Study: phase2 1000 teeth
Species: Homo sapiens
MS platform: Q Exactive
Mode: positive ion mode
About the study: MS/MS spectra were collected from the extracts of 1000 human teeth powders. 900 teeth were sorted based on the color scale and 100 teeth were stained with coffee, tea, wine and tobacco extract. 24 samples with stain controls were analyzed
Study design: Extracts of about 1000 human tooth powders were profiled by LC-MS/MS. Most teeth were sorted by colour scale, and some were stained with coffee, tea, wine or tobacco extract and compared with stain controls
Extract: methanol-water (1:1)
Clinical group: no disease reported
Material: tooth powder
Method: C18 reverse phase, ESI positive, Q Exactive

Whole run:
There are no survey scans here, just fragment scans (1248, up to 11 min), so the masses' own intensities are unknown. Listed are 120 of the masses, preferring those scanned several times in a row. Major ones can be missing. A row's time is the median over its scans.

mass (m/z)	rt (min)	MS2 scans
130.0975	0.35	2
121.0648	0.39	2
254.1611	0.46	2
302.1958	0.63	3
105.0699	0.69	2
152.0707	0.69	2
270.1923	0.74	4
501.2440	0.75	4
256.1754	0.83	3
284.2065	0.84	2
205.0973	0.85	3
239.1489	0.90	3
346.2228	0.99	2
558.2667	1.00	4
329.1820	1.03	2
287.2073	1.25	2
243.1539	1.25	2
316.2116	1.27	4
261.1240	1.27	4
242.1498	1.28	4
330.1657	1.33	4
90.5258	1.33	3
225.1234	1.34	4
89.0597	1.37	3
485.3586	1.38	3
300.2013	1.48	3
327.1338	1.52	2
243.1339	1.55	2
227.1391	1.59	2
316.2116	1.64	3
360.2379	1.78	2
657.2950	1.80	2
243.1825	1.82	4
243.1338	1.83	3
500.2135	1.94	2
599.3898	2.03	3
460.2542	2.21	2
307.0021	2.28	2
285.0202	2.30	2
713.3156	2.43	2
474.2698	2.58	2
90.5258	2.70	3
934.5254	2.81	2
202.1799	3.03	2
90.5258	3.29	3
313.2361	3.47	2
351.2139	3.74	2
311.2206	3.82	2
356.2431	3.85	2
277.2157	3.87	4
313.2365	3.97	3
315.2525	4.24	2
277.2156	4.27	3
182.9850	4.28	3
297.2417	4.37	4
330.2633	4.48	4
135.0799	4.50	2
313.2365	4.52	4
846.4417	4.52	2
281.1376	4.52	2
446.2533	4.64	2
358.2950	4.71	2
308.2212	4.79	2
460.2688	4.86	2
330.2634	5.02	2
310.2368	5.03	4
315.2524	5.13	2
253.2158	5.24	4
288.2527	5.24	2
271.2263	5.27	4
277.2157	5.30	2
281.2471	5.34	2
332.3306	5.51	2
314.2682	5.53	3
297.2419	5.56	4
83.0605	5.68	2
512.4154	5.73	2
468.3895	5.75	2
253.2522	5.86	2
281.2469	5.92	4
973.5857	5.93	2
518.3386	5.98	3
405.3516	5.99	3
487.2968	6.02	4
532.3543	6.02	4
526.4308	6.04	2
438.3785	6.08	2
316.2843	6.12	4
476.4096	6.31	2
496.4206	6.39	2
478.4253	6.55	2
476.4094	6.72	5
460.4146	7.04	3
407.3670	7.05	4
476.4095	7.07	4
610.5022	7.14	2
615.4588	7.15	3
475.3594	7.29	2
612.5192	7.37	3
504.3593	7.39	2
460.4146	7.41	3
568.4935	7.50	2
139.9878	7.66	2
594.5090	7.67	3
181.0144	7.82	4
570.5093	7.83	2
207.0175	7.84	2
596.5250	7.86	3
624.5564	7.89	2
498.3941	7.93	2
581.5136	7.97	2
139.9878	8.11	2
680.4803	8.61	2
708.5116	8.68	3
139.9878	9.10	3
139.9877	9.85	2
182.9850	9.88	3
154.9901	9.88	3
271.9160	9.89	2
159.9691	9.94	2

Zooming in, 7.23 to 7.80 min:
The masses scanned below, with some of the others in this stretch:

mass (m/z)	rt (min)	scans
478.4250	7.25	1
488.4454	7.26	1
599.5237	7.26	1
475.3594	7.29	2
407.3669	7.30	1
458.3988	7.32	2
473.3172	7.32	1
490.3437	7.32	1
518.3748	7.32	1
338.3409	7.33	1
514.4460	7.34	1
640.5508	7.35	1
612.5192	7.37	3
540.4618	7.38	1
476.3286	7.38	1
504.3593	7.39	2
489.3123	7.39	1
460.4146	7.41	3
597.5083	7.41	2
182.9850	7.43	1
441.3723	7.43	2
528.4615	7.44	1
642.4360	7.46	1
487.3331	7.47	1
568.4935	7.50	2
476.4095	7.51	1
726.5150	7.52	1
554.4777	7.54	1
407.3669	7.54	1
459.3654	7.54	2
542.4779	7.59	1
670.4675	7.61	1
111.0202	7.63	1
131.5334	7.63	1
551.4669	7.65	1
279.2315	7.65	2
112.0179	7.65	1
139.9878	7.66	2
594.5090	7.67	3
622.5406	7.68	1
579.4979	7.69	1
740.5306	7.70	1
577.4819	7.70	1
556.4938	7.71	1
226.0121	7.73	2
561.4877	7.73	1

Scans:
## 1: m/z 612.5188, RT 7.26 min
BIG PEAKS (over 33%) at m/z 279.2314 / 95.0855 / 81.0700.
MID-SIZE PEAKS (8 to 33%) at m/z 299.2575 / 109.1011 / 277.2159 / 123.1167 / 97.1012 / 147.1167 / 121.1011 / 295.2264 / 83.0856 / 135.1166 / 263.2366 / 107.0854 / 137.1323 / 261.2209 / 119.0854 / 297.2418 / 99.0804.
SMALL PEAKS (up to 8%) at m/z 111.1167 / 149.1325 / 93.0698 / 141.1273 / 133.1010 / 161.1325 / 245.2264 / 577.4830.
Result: Likely formula C36H66O6 ([M+NH4]+, ion C36H70NO6+).
Peaks:
  m/z 577.4830 C36H65O5+ (H2O + NH3 lost)
  m/z 299.2575 C18H35O3+
  m/z 297.2418 C18H33O3+
  m/z 295.2264 C18H31O3+
  m/z 279.2314 C18H31O2+
  m/z 277.2159 C18H29O2+
  m/z 263.2366 C18H31O+
  m/z 261.2209 C18H29O+
  m/z 245.2264 C18H29+
  m/z 161.1325 C12H17+
  m/z 149.1325 C11H17+
  m/z 147.1167 C11H15+
  m/z 141.1273 C9H17O+
  m/z 137.1323 C10H17+
  m/z 135.1166 C10H15+
  m/z 133.1010 C10H13+
  m/z 123.1167 C9H15+
  m/z 121.1011 C9H13+
  m/z 119.0854 C9H11+
  m/z 111.1167 C8H15+
  m/z 109.1011 C8H13+
  m/z 107.0854 C8H11+
  m/z 99.0804 C6H11O+
  m/z 97.1012 C7H13+
  m/z 95.0855 C7H11+
  m/z 93.0698 C7H9+
  m/z 83.0856 C6H11+
  m/z 81.0700 C6H9+

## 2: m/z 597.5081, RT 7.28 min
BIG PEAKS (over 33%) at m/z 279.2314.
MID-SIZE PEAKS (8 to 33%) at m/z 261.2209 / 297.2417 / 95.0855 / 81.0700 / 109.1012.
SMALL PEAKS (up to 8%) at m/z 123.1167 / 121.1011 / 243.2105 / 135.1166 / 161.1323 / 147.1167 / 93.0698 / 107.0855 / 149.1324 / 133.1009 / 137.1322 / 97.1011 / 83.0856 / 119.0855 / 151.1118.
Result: Ion formula probably C36H69O6+.
Peaks:
  m/z 297.2417 C18H33O3+
  m/z 279.2314 C18H31O2+
  m/z 261.2209 C18H29O+
  m/z 243.2105 C18H27+
  m/z 135.1166 C10H15+
  m/z 123.1167 C9H15+
  m/z 121.1011 C9H13+
  m/z 109.1012 C8H13+
  m/z 95.0855 C7H11+
  m/z 81.0700 C6H9+

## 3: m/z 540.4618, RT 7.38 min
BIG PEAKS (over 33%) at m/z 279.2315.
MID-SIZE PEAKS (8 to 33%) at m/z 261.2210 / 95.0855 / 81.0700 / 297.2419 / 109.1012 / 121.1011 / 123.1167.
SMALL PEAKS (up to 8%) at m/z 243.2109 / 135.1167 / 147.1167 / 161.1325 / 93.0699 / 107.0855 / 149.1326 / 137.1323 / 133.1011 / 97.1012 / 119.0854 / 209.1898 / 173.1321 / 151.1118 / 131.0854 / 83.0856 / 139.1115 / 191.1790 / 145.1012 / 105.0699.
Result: Likely formula C32H58O5 ([M+NH4]+, ion C32H62NO5+).
Peaks:
  m/z 297.2419 C18H33O3+
  m/z 279.2315 C18H31O2+
  m/z 261.2210 C18H29O+
  m/z 243.2109 C18H27+
  m/z 161.1325 C12H17+
  m/z 149.1326 C11H17+
  m/z 147.1167 C11H15+
  m/z 135.1167 C10H15+
  m/z 123.1167 C9H15+
  m/z 121.1011 C9H13+
  m/z 109.1012 C8H13+
  m/z 107.0855 C8H11+
  m/z 95.0855 C7H11+
  m/z 93.0699 C7H9+
  m/z 81.0700 C6H9+

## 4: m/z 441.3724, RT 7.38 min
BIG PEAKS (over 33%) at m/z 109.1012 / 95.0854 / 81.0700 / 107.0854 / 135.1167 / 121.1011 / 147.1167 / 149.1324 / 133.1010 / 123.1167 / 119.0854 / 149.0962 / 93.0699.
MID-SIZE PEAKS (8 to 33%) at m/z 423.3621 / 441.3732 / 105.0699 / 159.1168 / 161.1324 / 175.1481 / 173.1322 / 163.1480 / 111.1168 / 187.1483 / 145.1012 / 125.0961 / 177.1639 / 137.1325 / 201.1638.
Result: The ion is C30H49O2+. Likely class: Prenol lipids.
Peaks:
  m/z 441.3732 C30H49O2+ precursor
  m/z 423.3621 C30H47O+ (H2O lost)
  m/z 201.1638 C15H21+
  m/z 187.1483 C14H19+
  m/z 177.1639 C13H21+
  m/z 175.1481 C13H19+
  m/z 173.1322 C13H17+
  m/z 163.1480 C12H19+
  m/z 161.1324 C12H17+
  m/z 159.1168 C12H15+
  m/z 149.1324 C11H17+
  m/z 149.0962 C10H13O+
  m/z 147.1167 C11H15+
  m/z 145.1012 C11H13+
  m/z 137.1325 C10H17+
  m/z 135.1167 C10H15+
  m/z 133.1010 C10H13+
  m/z 125.0961 C8H13O+
  m/z 123.1167 C9H15+
  m/z 121.1011 C9H13+
  m/z 119.0854 C9H11+
  m/z 111.1168 C8H15+
  m/z 109.1012 C8H13+
  m/z 107.0854 C8H11+
  m/z 105.0699 C8H9+
  m/z 95.0854 C7H11+
  m/z 93.0699 C7H9+
  m/z 81.0700 C6H9+
Ranked candidates for C30H48O2 [M+H]+:
  allobetulone, CC1(C)CCC23CCC4(C)C(CCC5C6(C)CCC(=O)C(C)(C)C6CCC54C)C2C1OC3, p=0.08
  Betulinaldehyde, C=C(C)C1CCC2(C=O)CCC3(C)C(CCC4C5(C)CCC(O)C(C)(C)C5CCC43C)C12, p=0.04
  CC1(C)CCC23CCC4(C)C(CCC5C6(C)C(=O)CCC(C)(C)C6CCC54C)C2C1OC3, p=0.04
  C=C(C=O)C1CCC2(C)CCC3(C)C(CCC4C5(C)CCC(O)C(C)(C)C5CCC43C)C12, p=0.03
  none of these, p=0.81

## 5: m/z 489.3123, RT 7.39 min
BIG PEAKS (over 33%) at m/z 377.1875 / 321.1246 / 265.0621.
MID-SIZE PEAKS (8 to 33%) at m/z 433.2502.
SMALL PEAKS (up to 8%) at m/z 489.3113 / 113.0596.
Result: Likely formula C29H45O4P ([M+H]+, ion C29H46O4P+). Likely class: Organic phosphoric acids and derivatives.
Peaks:
  m/z 489.3113 C29H46O4P+ precursor
  m/z 433.2502 C25H38O4P+ (C4H8 lost)
  m/z 377.1875 C21H30O4P+
  m/z 321.1246 C17H22O4P+
  m/z 265.0621 C13H14O4P+

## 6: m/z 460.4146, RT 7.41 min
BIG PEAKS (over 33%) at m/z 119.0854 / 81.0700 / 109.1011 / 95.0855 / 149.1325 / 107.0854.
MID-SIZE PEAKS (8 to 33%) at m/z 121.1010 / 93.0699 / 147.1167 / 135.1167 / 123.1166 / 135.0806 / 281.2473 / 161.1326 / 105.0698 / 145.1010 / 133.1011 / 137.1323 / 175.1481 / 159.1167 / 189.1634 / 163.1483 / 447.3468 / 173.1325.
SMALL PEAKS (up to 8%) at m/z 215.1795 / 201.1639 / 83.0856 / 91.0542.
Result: Likely formula C30H50O2 ([M+NH4]+, ion C30H54NO2+). Likely class: Prenol lipids.
Peaks:
  m/z 281.2473 C18H33O2+
  m/z 215.1795 C16H23+
  m/z 201.1639 C15H21+
  m/z 189.1634 C14H21+
  m/z 175.1481 C13H19+
  m/z 173.1325 C13H17+
  m/z 163.1483 C12H19+
  m/z 161.1326 C12H17+
  m/z 159.1167 C12H15+
  m/z 149.1325 C11H17+
  m/z 147.1167 C11H15+
  m/z 145.1010 C11H13+
  m/z 137.1323 C10H17+
  m/z 135.1167 C10H15+
  m/z 135.0806 C9H11O+
  m/z 133.1011 C10H13+
  m/z 123.1166 C9H15+
  m/z 121.1010 C9H13+
  m/z 119.0854 C9H11+
  m/z 109.1011 C8H13+
  m/z 107.0854 C8H11+
  m/z 105.0698 C8H9+
  m/z 95.0855 C7H11+
  m/z 93.0699 C7H9+
  m/z 91.0542 C7H7+
  m/z 83.0856 C6H11+
  m/z 81.0700 C6H9+
Ranked candidates for C30H50O2 [M+NH4]+:
  diepoxysqualene, CC(=CCCC=C(C)CCC=C(C)CCC1OC1(C)C)CCC=C(C)CCC1OC1(C)C, p=0.20
  CC(=CCCC=C(C)CCC1OC1(C)C)CCC=C(C)CCC=C(C)CCC1OC1(C)C, p=0.03
  none of these, p=0.77

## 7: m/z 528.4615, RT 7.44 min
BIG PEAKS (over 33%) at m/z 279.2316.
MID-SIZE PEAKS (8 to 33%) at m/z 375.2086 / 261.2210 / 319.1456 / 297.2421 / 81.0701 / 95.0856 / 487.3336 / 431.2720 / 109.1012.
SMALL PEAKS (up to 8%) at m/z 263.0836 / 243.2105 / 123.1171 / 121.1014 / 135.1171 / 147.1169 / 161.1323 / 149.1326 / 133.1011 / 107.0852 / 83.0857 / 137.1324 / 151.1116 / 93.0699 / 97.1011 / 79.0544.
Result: Ion formula probably C31H62NO5+.
Peaks:
  m/z 297.2421 C18H33O3+
  m/z 279.2316 C18H31O2+
  m/z 261.2210 C18H29O+
  m/z 243.2105 C18H27+
  m/z 147.1169 C11H15+
  m/z 135.1171 C10H15+
  m/z 123.1171 C9H15+
  m/z 121.1014 C9H13+
  m/z 109.1012 C8H13+
  m/z 95.0856 C7H11+
  m/z 81.0701 C6H9+

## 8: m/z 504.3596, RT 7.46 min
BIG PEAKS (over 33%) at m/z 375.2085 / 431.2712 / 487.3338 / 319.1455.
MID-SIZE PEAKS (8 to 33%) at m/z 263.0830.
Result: The ion is C30H51NO3P+. This ion alone may not settle the call.
Peaks:
  m/z 487.3338 C30H48O3P+ (NH3 lost)
  m/z 431.2712 C26H40O3P+ (C4H11N lost)
  m/z 375.2085 C22H32O3P+
  m/z 319.1455 C18H24O3P+
  m/z 263.0830 C14H16O3P+

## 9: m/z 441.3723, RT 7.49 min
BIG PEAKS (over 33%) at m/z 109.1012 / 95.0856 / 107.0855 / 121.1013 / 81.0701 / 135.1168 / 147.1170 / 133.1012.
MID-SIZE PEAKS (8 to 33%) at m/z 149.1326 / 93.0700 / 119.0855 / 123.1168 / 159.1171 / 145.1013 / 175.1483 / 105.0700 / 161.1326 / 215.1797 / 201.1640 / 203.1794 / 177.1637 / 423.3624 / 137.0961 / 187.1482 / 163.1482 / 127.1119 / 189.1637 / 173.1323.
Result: The ion is C30H49O2+. Likely class: Prenol lipids.
Peaks:
  m/z 423.3624 C30H47O+ (H2O lost)
  m/z 215.1797 C16H23+
  m/z 203.1794 C15H23+
  m/z 201.1640 C15H21+
  m/z 189.1637 C14H21+
  m/z 187.1482 C14H19+
  m/z 177.1637 C13H21+
  m/z 175.1483 C13H19+
  m/z 173.1323 C13H17+
  m/z 163.1482 C12H19+
  m/z 161.1326 C12H17+
  m/z 159.1171 C12H15+
  m/z 149.1326 C11H17+
  m/z 147.1170 C11H15+
  m/z 145.1013 C11H13+
  m/z 137.0961 C9H13O+
  m/z 135.1168 C10H15+
  m/z 133.1012 C10H13+
  m/z 127.1119 C8H15O+
  m/z 123.1168 C9H15+
  m/z 121.1013 C9H13+
  m/z 119.0855 C9H11+
  m/z 109.1012 C8H13+
  m/z 107.0855 C8H11+
  m/z 105.0700 C8H9+
  m/z 95.0856 C7H11+
  m/z 93.0700 C7H9+
  m/z 81.0701 C6H9+
Ranked candidates for C30H48O2 [M+H]+:
  allobetulone, CC1(C)CCC23CCC4(C)C(CCC5C6(C)CCC(=O)C(C)(C)C6CCC54C)C2C1OC3, p=0.08
  Betulinaldehyde, C=C(C)C1CCC2(C=O)CCC3(C)C(CCC4C5(C)CCC(O)C(C)(C)C5CCC43C)C12, p=0.04
  CC1(C)CCC23CCC4(C)C(CCC5C6(C)C(=O)CCC(C)(C)C6CCC54C)C2C1OC3, p=0.04
  C=C(C=O)C1CCC2(C)CCC3(C)C(CCC4C5(C)CCC(O)C(C)(C)C5CCC43C)C12, p=0.03
  none of these, p=0.81

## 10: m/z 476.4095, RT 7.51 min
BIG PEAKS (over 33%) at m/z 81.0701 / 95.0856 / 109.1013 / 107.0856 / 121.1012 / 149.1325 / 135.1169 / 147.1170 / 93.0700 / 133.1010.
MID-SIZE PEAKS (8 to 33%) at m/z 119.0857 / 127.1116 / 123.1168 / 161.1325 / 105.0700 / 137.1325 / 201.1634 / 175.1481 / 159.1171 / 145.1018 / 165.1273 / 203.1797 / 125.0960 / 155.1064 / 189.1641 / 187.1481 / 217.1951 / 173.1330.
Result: Likely formula C30H50O3 ([M+NH4]+, ion C30H54NO3+).
Peaks:
  m/z 217.1951 C16H25+
  m/z 203.1797 C15H23+
  m/z 201.1634 C15H21+
  m/z 189.1641 C14H21+
  m/z 187.1481 C14H19+
  m/z 175.1481 C13H19+
  m/z 173.1330 C13H17+
  m/z 165.1273 C11H17O+
  m/z 161.1325 C12H17+
  m/z 159.1171 C12H15+
  m/z 155.1064 C9H15O2+
  m/z 149.1325 C11H17+
  m/z 147.1170 C11H15+
  m/z 145.1018 C11H13+
  m/z 137.1325 C10H17+
  m/z 135.1169 C10H15+
  m/z 133.1010 C10H13+
  m/z 127.1116 C8H15O+
  m/z 125.0960 C8H13O+
  m/z 123.1168 C9H15+
  m/z 121.1012 C9H13+
  m/z 119.0857 C9H11+
  m/z 109.1013 C8H13+
  m/z 107.0856 C8H11+
  m/z 105.0700 C8H9+
  m/z 95.0856 C7H11+
  m/z 93.0700 C7H9+
  m/z 81.0701 C6H9+

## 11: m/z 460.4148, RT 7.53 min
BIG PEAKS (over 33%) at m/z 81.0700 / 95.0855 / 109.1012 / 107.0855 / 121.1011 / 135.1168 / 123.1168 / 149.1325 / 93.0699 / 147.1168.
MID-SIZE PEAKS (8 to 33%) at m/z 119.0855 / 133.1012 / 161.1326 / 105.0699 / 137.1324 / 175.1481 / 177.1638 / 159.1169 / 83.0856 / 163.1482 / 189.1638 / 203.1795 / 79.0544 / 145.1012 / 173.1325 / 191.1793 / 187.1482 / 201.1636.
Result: Likely formula C30H50O2 ([M+NH4]+, ion C30H54NO2+). Likely class: Prenol lipids.
Peaks:
  m/z 203.1795 C15H23+
  m/z 201.1636 C15H21+
  m/z 191.1793 C14H23+
  m/z 189.1638 C14H21+
  m/z 187.1482 C14H19+
  m/z 177.1638 C13H21+
  m/z 175.1481 C13H19+
  m/z 173.1325 C13H17+
  m/z 163.1482 C12H19+
  m/z 161.1326 C12H17+
  m/z 159.1169 C12H15+
  m/z 149.1325 C11H17+
  m/z 147.1168 C11H15+
  m/z 145.1012 C11H13+
  m/z 137.1324 C10H17+
  m/z 135.1168 C10H15+
  m/z 133.1012 C10H13+
  m/z 123.1168 C9H15+
  m/z 121.1011 C9H13+
  m/z 119.0855 C9H11+
  m/z 109.1012 C8H13+
  m/z 107.0855 C8H11+
  m/z 105.0699 C8H9+
  m/z 95.0855 C7H11+
  m/z 93.0699 C7H9+
  m/z 83.0856 C6H11+
  m/z 81.0700 C6H9+
  m/z 79.0544 C6H7+
Ranked candidates for C30H50O2 [M+NH4]+:
  diepoxysqualene, CC(=CCCC=C(C)CCC=C(C)CCC1OC1(C)C)CCC=C(C)CCC1OC1(C)C, p=0.20
  CC(=CCCC=C(C)CCC1OC1(C)C)CCC=C(C)CCC=C(C)CCC1OC1(C)C, p=0.03
  none of these, p=0.77

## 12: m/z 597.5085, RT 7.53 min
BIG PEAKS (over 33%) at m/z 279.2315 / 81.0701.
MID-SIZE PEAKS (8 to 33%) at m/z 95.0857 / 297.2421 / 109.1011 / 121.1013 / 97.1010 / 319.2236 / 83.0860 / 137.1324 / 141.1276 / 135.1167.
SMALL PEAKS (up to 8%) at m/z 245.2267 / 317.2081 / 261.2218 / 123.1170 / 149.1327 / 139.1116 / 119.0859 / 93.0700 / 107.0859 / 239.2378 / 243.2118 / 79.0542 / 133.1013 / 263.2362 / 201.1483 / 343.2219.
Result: Likely formula C36H68O6 ([M+H]+, ion C36H69O6+).
Peaks:
  m/z 297.2421 C18H33O3+
  m/z 279.2315 C18H31O2+
  m/z 263.2362 C18H31O+
  m/z 261.2218 C18H29O+
  m/z 245.2267 C18H29+
  m/z 239.2378 C16H31O+
  m/z 201.1483 C11H21O3+
  m/z 149.1327 C11H17+
  m/z 141.1276 C9H17O+
  m/z 139.1116 C9H15O+
  m/z 137.1324 C10H17+
  m/z 135.1167 C10H15+
  m/z 133.1013 C10H13+
  m/z 123.1170 C9H15+
  m/z 121.1013 C9H13+
  m/z 119.0859 C9H11+
  m/z 109.1011 C8H13+
  m/z 107.0859 C8H11+
  m/z 97.1010 C7H13+
  m/z 95.0857 C7H11+
  m/z 93.0700 C7H9+
  m/z 83.0860 C6H11+
  m/z 81.0701 C6H9+
  m/z 79.0542 C6H7+

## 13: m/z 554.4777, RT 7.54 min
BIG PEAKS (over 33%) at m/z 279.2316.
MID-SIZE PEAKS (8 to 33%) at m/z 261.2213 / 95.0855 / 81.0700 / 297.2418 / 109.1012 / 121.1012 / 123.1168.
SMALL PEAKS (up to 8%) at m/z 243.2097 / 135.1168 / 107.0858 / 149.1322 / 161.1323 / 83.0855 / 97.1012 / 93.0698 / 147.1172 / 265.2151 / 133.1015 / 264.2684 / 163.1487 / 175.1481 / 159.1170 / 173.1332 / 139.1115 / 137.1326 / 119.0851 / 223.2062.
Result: Ion formula probably C33H64NO5+.
Peaks:
  m/z 297.2418 C18H33O3+
  m/z 279.2316 C18H31O2+
  m/z 265.2151 C17H29O2+
  m/z 261.2213 C18H29O+
  m/z 161.1323 C12H17+
  m/z 149.1322 C11H17+
  m/z 147.1172 C11H15+
  m/z 135.1168 C10H15+
  m/z 133.1015 C10H13+
  m/z 123.1168 C9H15+
  m/z 121.1012 C9H13+
  m/z 109.1012 C8H13+
  m/z 107.0858 C8H11+
  m/z 97.1012 C7H13+
  m/z 95.0855 C7H11+
  m/z 93.0698 C7H9+
  m/z 83.0855 C6H11+
  m/z 81.0700 C6H9+

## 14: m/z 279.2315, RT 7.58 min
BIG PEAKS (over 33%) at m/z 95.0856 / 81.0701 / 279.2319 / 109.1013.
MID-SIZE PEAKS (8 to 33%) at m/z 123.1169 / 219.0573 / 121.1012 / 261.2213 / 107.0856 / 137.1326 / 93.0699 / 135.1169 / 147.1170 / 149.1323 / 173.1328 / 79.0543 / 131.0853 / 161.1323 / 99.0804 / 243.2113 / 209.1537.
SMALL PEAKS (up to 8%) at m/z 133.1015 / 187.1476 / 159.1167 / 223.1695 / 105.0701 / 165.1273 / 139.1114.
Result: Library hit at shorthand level: FA 18:3 | C18H30O2 | [M+H]+. The chain is known only by its carbons and double bonds. (fatty acid).
Peaks:
  m/z 279.2319 C18H31O2+ precursor
  m/z 261.2213 C18H29O+ (H2O lost)
  m/z 243.2113 C18H27+ (2 H2O lost)
  m/z 223.1695 C14H23O2+ (C4H8 lost)
  m/z 209.1537 C13H21O2+ (C5H10 lost)
  m/z 161.1323 C12H17+
  m/z 149.1323 C11H17+
  m/z 147.1170 C11H15+
  m/z 137.1326 C10H17+
  m/z 135.1169 C10H15+
  m/z 133.1015 C10H13+
  m/z 131.0853 C10H11+
  m/z 123.1169 C9H15+
  m/z 121.1012 C9H13+
  m/z 109.1013 C8H13+
  m/z 107.0856 C8H11+
  m/z 105.0701 C8H9+
  m/z 95.0856 C7H11+
  m/z 93.0699 C7H9+
  m/z 81.0701 C6H9+
  m/z 79.0543 C6H7+

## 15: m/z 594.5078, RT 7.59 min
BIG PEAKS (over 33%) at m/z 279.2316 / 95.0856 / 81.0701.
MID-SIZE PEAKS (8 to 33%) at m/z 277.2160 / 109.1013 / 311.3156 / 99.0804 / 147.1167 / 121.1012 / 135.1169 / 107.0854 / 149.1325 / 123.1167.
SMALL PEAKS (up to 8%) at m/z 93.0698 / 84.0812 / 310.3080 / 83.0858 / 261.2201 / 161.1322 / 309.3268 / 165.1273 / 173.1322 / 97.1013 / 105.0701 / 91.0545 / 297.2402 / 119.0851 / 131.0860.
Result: Likely formula C36H64O5 ([M+NH4]+, ion C36H68NO5+). Likely class: Fatty Acyls.
Peaks:
  m/z 279.2316 C18H31O2+
  m/z 277.2160 C18H29O2+
  m/z 161.1322 C12H17+
  m/z 149.1325 C11H17+
  m/z 147.1167 C11H15+
  m/z 135.1169 C10H15+
  m/z 123.1167 C9H15+
  m/z 121.1012 C9H13+
  m/z 109.1013 C8H13+
  m/z 107.0854 C8H11+
  m/z 99.0804 C6H11O+
  m/z 95.0856 C7H11+
  m/z 93.0698 C7H9+
  m/z 83.0858 C6H11+
  m/z 81.0701 C6H9+

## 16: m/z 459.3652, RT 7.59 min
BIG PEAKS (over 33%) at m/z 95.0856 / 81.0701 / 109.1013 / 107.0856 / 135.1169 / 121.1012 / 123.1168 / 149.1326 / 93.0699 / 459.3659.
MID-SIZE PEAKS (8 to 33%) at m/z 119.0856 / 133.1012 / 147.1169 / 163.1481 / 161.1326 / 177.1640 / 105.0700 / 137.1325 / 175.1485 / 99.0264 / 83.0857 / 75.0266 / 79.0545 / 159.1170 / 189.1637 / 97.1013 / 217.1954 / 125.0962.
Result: Level 4: C30H51OS+.
Peaks:
  m/z 459.3659 C30H51OS+ precursor
  m/z 217.1954 C16H25+
  m/z 189.1637 C14H21+
  m/z 177.1640 C13H21+
  m/z 175.1485 C13H19+
  m/z 163.1481 C12H19+
  m/z 161.1326 C12H17+
  m/z 159.1170 C12H15+
  m/z 149.1326 C11H17+
  m/z 147.1169 C11H15+
  m/z 137.1325 C10H17+
  m/z 135.1169 C10H15+
  m/z 133.1012 C10H13+
  m/z 125.0962 C8H13O+
  m/z 123.1168 C9H15+
  m/z 121.1012 C9H13+
  m/z 119.0856 C9H11+
  m/z 109.1013 C8H13+
  m/z 107.0856 C8H11+
  m/z 105.0700 C8H9+
  m/z 99.0264 C5H7S+
  m/z 97.1013 C7H13+
  m/z 95.0856 C7H11+
  m/z 93.0699 C7H9+
  m/z 83.0857 C6H11+
  m/z 81.0701 C6H9+
  m/z 79.0545 C6H7+
  m/z 75.0266 C3H7S+

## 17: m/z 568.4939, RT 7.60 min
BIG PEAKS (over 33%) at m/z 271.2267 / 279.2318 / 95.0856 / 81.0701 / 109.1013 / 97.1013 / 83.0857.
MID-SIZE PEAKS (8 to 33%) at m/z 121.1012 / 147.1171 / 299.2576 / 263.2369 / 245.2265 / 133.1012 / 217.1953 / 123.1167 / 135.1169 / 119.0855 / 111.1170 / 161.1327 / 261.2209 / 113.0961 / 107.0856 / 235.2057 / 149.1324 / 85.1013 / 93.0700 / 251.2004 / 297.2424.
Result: Ion formula probably C34H66NO5+.
Peaks:
  m/z 299.2576 C18H35O3+
  m/z 297.2424 C18H33O3+
  m/z 279.2318 C18H31O2+
  m/z 271.2267 C16H31O3+
  m/z 263.2369 C18H31O+
  m/z 261.2209 C18H29O+
  m/z 251.2004 C16H27O2+
  m/z 245.2265 C18H29+
  m/z 235.2057 C16H27O+
  m/z 217.1953 C16H25+
  m/z 161.1327 C12H17+
  m/z 149.1324 C11H17+
  m/z 147.1171 C11H15+
  m/z 135.1169 C10H15+
  m/z 133.1012 C10H13+
  m/z 123.1167 C9H15+
  m/z 121.1012 C9H13+
  m/z 119.0855 C9H11+
  m/z 113.0961 C7H13O+
  m/z 111.1170 C8H15+
  m/z 109.1013 C8H13+
  m/z 107.0856 C8H11+
  m/z 97.1013 C7H13+
  m/z 95.0856 C7H11+
  m/z 93.0700 C7H9+
  m/z 85.1013 C6H13+
  m/z 83.0857 C6H11+
  m/z 81.0701 C6H9+

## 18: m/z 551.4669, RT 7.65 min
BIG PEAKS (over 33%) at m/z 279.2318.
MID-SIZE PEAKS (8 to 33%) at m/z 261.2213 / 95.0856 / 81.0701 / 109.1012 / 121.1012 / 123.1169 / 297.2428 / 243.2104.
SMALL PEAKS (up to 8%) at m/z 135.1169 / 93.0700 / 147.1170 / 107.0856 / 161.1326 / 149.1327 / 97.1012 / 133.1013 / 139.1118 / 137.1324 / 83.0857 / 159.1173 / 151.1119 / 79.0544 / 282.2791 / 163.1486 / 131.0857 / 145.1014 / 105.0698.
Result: Ion formula probably C34H63O5+. This ion alone may not settle the call.
Peaks:
  m/z 297.2428 C18H33O3+
  m/z 279.2318 C18H31O2+
  m/z 261.2213 C18H29O+
  m/z 243.2104 C18H27+
  m/z 161.1326 C12H17+
  m/z 149.1327 C11H17+
  m/z 147.1170 C11H15+
  m/z 135.1169 C10H15+
  m/z 123.1169 C9H15+
  m/z 121.1012 C9H13+
  m/z 109.1012 C8H13+
  m/z 107.0856 C8H11+
  m/z 97.1012 C7H13+
  m/z 95.0856 C7H11+
  m/z 93.0700 C7H9+
  m/z 81.0701 C6H9+

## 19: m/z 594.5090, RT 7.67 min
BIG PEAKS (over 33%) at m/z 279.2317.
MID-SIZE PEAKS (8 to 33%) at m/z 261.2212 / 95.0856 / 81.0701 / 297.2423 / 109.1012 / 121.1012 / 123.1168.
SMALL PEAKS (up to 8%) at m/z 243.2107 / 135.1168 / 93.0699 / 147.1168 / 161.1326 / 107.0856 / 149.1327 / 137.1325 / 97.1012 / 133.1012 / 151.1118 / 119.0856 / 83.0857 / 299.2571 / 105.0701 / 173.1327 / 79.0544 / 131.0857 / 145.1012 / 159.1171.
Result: Ion formula probably C36H68NO5+.
Peaks:
  m/z 297.2423 C18H33O3+
  m/z 279.2317 C18H31O2+
  m/z 261.2212 C18H29O+
  m/z 243.2107 C18H27+
  m/z 161.1326 C12H17+
  m/z 147.1168 C11H15+
  m/z 135.1168 C10H15+
  m/z 123.1168 C9H15+
  m/z 121.1012 C9H13+
  m/z 109.1012 C8H13+
  m/z 107.0856 C8H11+
  m/z 95.0856 C7H11+
  m/z 93.0699 C7H9+
  m/z 81.0701 C6H9+

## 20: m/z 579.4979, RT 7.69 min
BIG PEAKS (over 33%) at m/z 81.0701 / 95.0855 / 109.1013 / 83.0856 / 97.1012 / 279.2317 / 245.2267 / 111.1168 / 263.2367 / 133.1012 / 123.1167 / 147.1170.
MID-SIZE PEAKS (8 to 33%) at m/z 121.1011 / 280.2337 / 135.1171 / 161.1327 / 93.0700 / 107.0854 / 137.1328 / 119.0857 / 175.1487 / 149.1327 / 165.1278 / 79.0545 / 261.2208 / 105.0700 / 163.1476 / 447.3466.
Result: The ion is C36H67O5+. This ion alone may not settle the call.
Peaks:
  m/z 279.2317 C18H31O2+
  m/z 263.2367 C18H31O+
  m/z 261.2208 C18H29O+
  m/z 245.2267 C18H29+
  m/z 175.1487 C13H19+
  m/z 165.1278 C11H17O+
  m/z 163.1476 C12H19+
  m/z 161.1327 C12H17+
  m/z 149.1327 C11H17+
  m/z 147.1170 C11H15+
  m/z 137.1328 C10H17+
  m/z 135.1171 C10H15+
  m/z 133.1012 C10H13+
  m/z 123.1167 C9H15+
  m/z 121.1011 C9H13+
  m/z 119.0857 C9H11+
  m/z 111.1168 C8H15+
  m/z 109.1013 C8H13+
  m/z 107.0854 C8H11+
  m/z 105.0700 C8H9+
  m/z 97.1012 C7H13+
  m/z 95.0855 C7H11+
  m/z 93.0700 C7H9+
  m/z 83.0856 C6H11+
  m/z 81.0701 C6H9+
  m/z 79.0545 C6H7+

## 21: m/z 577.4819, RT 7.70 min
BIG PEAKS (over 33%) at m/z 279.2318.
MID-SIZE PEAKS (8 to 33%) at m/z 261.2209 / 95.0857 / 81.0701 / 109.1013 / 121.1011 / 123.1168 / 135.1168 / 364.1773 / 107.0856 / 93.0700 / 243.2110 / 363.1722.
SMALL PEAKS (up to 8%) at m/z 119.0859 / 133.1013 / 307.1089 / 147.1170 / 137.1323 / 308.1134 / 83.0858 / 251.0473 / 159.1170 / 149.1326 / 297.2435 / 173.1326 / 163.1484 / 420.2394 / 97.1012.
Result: Elutes with scan 15, and together they fit one molecule, C36H64O5, as [M+NH4]+ there and [M+H]+ here. The ion is then C36H65O5+.
Peaks:
  m/z 297.2435 C18H33O3+
  m/z 279.2318 C18H31O2+
  m/z 261.2209 C18H29O+
  m/z 243.2110 C18H27+
  m/z 159.1170 C12H15+
  m/z 149.1326 C11H17+
  m/z 147.1170 C11H15+
  m/z 137.1323 C10H17+
  m/z 135.1168 C10H15+
  m/z 133.1013 C10H13+
  m/z 123.1168 C9H15+
  m/z 121.1011 C9H13+
  m/z 119.0859 C9H11+
  m/z 109.1013 C8H13+
  m/z 107.0856 C8H11+
  m/z 95.0857 C7H11+
  m/z 93.0700 C7H9+
  m/z 83.0858 C6H11+
  m/z 81.0701 C6H9+

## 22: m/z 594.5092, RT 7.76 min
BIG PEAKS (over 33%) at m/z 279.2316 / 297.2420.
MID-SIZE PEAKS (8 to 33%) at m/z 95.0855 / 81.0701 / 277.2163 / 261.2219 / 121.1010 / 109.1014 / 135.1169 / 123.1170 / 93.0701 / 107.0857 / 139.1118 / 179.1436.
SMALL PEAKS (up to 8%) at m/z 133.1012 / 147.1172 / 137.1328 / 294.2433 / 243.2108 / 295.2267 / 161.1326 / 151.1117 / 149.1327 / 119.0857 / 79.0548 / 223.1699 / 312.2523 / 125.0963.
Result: Likely formula C36H64O5 ([M+NH4]+, ion C36H68NO5+). Likely class: Fatty Acyls.
Peaks:
  m/z 297.2420 C18H33O3+
  m/z 295.2267 C18H31O3+
  m/z 294.2433 C18H32NO2+
  m/z 279.2316 C18H31O2+
  m/z 277.2163 C18H29O2+
  m/z 261.2219 C18H29O+
  m/z 243.2108 C18H27+
  m/z 179.1436 C12H19O+
  m/z 161.1326 C12H17+
  m/z 147.1172 C11H15+
  m/z 139.1118 C9H15O+
  m/z 137.1328 C10H17+
  m/z 135.1169 C10H15+
  m/z 133.1012 C10H13+
  m/z 123.1170 C9H15+
  m/z 121.1010 C9H13+
  m/z 109.1014 C8H13+
  m/z 107.0857 C8H11+
  m/z 95.0855 C7H11+
  m/z 93.0701 C7H9+
  m/z 81.0701 C6H9+

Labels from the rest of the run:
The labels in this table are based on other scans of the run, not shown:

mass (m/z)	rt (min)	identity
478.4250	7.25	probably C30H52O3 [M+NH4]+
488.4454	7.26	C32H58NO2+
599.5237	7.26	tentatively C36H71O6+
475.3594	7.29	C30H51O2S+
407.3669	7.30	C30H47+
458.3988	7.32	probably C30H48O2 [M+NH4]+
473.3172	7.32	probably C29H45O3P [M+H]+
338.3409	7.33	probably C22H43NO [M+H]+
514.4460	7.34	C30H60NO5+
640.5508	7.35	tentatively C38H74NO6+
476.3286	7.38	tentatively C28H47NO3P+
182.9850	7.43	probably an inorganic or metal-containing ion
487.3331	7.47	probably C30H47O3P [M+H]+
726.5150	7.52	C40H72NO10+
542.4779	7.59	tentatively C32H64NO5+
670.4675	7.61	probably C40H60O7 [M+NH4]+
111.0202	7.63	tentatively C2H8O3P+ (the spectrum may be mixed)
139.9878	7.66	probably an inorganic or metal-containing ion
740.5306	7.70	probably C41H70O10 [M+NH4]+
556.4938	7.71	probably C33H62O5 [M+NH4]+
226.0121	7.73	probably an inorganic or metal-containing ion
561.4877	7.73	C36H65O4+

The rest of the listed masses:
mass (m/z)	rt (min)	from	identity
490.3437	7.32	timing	probably [M+NH4]+ of the molecule that gives 473.3172 (C29H45O3P)
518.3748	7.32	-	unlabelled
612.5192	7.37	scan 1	probably C36H66O6 [M+NH4]+
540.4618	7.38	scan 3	probably C32H58O5 [M+NH4]+
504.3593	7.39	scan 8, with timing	probably [M+NH4]+ of the molecule that gives 487.3331 (C30H47O3P)
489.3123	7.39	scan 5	probably C29H45O4P [M+H]+
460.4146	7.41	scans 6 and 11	probably C30H50O2 [M+NH4]+
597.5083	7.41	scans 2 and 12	probably C36H68O6 [M+H]+
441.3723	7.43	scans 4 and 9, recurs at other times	C30H49O2+ (perhaps background, or a peak's tail)
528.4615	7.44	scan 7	tentatively C31H62NO5+
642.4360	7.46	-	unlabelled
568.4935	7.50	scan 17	tentatively C34H66NO5+
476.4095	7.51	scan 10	probably C30H50O3 [M+NH4]+
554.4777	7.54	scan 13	tentatively C33H64NO5+
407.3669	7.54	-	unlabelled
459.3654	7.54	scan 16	C30H51OS+
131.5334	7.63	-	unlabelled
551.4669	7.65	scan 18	tentatively C34H63O5+
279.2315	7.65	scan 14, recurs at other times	putatively FA 18:3, C18H30O2 [M+H]+ (perhaps background, or a peak's tail)
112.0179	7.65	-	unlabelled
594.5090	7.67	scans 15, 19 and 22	probably C36H64O5 [M+NH4]+
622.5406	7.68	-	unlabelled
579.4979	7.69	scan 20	probably C36H67O5+
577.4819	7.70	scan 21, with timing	probably [M+H]+ of the molecule that gives 594.5090 (C36H64O5)

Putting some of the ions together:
- At 7.32 min, 2 masses probably come from one molecule, C29H45O3P: 473.3172 [M+H]+ and 490.3437 [M+NH4]+.
- At 7.47 min, 2 masses probably come from one molecule, C30H47O3P: 487.3331 [M+H]+ and 504.3593 [M+NH4]+.
- At 7.67 min, 2 masses probably come from one molecule, C36H64O5: 594.5090 [M+NH4]+ and 577.4819 [M+H]+.